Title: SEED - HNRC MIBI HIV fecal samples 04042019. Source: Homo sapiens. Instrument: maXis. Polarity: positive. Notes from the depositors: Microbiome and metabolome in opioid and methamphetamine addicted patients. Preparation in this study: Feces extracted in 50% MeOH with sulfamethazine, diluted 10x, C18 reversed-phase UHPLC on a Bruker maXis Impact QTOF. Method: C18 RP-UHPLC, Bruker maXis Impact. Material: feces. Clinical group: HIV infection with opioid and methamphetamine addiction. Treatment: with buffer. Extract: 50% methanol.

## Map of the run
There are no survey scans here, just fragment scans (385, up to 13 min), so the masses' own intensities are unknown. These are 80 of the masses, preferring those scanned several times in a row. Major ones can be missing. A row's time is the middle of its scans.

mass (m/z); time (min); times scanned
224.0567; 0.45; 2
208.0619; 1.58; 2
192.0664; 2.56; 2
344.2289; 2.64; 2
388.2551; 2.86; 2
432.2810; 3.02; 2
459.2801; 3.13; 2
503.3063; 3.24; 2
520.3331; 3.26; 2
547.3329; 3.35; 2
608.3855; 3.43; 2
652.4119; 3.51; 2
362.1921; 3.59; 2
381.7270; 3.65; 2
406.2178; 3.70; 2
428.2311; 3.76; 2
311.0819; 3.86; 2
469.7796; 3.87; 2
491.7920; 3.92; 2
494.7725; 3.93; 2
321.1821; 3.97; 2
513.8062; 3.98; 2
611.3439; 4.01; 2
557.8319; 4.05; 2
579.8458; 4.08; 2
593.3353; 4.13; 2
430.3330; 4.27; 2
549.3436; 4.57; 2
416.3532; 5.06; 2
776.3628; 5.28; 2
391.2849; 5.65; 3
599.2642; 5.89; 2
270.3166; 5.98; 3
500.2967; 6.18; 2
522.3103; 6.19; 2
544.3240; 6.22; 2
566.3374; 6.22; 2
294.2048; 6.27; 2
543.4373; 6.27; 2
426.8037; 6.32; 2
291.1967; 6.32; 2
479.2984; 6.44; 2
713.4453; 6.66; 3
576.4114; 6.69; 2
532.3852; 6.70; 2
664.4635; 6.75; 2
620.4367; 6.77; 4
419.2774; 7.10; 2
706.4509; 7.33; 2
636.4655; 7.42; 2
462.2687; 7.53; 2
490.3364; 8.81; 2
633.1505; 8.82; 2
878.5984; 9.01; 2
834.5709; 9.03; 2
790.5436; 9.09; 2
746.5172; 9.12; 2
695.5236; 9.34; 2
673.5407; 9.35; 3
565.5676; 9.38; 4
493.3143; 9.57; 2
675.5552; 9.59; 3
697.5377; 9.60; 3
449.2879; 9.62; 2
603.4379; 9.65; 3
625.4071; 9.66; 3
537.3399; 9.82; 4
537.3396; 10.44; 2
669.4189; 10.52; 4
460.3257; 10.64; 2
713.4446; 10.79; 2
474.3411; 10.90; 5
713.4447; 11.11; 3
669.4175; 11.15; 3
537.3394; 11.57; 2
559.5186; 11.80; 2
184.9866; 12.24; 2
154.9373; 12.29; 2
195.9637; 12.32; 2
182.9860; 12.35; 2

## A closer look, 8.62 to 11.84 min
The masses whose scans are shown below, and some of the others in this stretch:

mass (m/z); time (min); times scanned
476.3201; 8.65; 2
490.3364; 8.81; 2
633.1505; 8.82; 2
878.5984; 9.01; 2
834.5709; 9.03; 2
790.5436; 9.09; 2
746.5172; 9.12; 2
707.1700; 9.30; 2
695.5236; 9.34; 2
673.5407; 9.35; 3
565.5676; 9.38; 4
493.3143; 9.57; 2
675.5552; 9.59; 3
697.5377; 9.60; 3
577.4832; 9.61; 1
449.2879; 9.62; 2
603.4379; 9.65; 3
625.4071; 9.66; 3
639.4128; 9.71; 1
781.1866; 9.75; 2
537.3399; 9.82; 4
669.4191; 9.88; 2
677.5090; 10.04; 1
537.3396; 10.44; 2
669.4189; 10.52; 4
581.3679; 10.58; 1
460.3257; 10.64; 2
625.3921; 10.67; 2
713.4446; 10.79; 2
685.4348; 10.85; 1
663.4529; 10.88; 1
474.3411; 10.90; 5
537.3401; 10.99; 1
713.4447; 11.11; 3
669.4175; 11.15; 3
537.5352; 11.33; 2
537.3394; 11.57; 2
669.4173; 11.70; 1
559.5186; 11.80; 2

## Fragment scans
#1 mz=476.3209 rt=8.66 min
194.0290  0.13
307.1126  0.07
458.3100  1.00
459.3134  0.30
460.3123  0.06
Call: Ion formula probably C28H46NO3S+. Confidence 0.53.
Peak formulas, by exact mass: 458.3100: C28H44NO2S+ (loss of H2O); 194.0290: C9H8NO2S+

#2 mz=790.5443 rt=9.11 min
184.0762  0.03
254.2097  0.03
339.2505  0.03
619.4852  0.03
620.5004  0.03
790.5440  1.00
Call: Ion formula probably C45H77NO8P+. This scan alone may not settle the call. Confidence 0.69.

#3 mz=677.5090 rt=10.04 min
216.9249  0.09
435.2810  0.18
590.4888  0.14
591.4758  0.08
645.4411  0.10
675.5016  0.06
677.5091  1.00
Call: The ion is C37H70N2NaO7+. This scan alone may not settle the call.

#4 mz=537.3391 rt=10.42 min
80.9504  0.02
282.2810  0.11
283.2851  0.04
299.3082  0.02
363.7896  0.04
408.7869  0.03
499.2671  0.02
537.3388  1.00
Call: Ion formula probably C28H50NaO8+. This ion alone may not settle the call.

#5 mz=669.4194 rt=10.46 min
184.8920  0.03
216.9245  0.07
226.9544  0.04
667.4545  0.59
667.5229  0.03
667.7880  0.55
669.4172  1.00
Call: The ion is C34H62NaO11+. This ion alone may not settle the call.

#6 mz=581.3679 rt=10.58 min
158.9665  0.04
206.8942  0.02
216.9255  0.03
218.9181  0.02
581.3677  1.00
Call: Ion formula probably C30H54NaO9+. This ion alone may not settle the call.

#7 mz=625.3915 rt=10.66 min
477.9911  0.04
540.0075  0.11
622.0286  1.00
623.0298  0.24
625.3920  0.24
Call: The ion is C32H58NaO10+. This ion alone may not settle the call. Much of the strong signal is not assigned to this ion.

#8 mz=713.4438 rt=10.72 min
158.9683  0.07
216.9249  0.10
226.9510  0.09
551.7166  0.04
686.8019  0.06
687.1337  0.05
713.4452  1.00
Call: Ion formula probably C36H66NaO12+. This ion alone may not settle the call.

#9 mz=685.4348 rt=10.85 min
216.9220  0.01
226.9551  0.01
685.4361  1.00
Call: The ion is C42H63NaO4P+. This ion alone may not settle the call.

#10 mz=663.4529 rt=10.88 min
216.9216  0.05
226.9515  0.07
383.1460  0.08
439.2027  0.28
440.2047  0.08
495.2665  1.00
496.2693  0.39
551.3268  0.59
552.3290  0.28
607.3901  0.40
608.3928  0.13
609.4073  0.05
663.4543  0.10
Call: Tris(2,4-di-tert-butylphenyl)phosphate, C42H63O4P, [M+H]+, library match (level 2). SMILES O(c1ccc(C(C)(C)C)cc1C(C)(C)C)P(=O)(Oc1ccc(C(C)(C)C)cc1C(C)(C)C)Oc1ccc(C(C)(C)C)cc1C(C)(C)C No standard was run, so an isomer is possible. Belongs to Organic acids and derivatives / Organic phosphoric acids and derivatives.
Peak formulas, by exact mass: 663.4543: C42H64O4P+ (precursor); 607.3901: C38H56O4P+ (loss of C4H8); 495.2665: C30H40O4P+ (loss of C12H24); 439.2027: C26H32O4P+; 383.1460: C22H24O4P+

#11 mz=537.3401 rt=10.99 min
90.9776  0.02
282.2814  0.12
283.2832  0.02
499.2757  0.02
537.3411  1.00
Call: The ion is C28H50NaO8+. This ion alone may not settle the call.

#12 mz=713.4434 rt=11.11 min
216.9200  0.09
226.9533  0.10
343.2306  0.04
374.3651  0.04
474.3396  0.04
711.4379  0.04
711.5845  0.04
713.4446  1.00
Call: Ion formula probably C36H66NaO12+. This ion alone may not settle the call.

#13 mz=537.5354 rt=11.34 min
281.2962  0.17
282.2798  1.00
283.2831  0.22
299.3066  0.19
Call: Tentatively N-[2-(hexadecanoylamino)ethyl]hexadecanamide, CCCCCCCCCCCCCCCC(=O)NCCNC(=O)CCCCCCCCCCCCCCC or a related isomer (C34H68N2O2, [M+H]+). Confidence 0.68.
Peak formulas, by exact mass: 299.3066: C18H39N2O+; 282.2798: C18H36NO+; 281.2962: C18H37N2+

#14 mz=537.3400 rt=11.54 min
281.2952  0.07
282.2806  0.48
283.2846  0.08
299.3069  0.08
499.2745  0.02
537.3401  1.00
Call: The ion is C28H50NaO8+. This ion alone may not settle the call.

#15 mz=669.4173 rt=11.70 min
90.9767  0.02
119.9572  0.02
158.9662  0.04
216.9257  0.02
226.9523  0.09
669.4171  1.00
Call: The ion is C34H62NaO11+. This ion alone may not settle the call.

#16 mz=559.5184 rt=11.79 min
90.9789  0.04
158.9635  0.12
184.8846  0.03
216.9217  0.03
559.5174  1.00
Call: Reads as inorganic or metal-containing ion. This scan alone may not settle the call. Confidence 0.78.

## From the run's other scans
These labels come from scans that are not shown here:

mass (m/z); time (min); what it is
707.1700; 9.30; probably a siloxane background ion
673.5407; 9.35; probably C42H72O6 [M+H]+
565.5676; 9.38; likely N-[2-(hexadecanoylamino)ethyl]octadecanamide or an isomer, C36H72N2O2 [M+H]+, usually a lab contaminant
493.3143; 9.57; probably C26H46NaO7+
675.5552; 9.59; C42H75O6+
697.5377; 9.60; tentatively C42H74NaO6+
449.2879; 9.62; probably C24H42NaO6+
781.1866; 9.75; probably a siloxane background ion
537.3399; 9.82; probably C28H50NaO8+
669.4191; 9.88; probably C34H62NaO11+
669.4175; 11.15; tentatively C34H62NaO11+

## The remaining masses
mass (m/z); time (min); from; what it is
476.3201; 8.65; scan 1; tentatively C28H46NO3S+
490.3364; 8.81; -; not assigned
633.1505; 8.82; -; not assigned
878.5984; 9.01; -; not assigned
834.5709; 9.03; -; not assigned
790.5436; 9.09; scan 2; tentatively C45H77NO8P+
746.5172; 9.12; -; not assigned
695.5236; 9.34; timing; probably [M+Na]+ of the molecule that gives 673.5407 (C42H72O6)
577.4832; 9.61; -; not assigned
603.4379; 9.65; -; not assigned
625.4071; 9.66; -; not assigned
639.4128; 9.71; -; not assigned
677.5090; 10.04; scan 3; probably C37H70N2NaO7+
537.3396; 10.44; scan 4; tentatively C28H50NaO8+
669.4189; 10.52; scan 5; probably C34H62NaO11+
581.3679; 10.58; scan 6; tentatively C30H54NaO9+
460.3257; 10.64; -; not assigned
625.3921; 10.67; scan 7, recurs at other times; probably C32H58NaO10+ (the spectrum may be mixed) (perhaps background, or a peak's tail)
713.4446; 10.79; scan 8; tentatively C36H66NaO12+
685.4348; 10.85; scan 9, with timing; probably [M+Na]+ of the molecule that gives 663.4529 (putatively Tris(2,4-di-tert-butylphenyl)phosphate), usually a lab contaminant
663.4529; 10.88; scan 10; putatively Tris(2,4-di-tert-butylphenyl)phosphate, C42H63O4P [M+H]+, usually a lab contaminant
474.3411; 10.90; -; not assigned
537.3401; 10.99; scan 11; probably C28H50NaO8+
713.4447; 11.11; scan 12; tentatively C36H66NaO12+
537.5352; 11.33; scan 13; tentatively N-[2-(hexadecanoylamino)ethyl]hexadecanamide or an isomer, C34H68N2O2 [M+H]+, usually a lab contaminant
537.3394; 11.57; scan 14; probably C28H50NaO8+
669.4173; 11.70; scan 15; probably C34H62NaO11+
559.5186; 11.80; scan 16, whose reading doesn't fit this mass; not assigned

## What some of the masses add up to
- At 9.35 min, 2 masses probably come from one molecule, C42H72O6: 673.5407 [M+H]+ and 695.5236 [M+Na]+.
- At 10.88 min, 2 masses probably come from one molecule, putatively Tris(2,4-di-tert-butylphenyl)phosphate (C42H63O4P), usually a lab contaminant: 663.4529 [M+H]+ and 685.4348 [M+Na]+.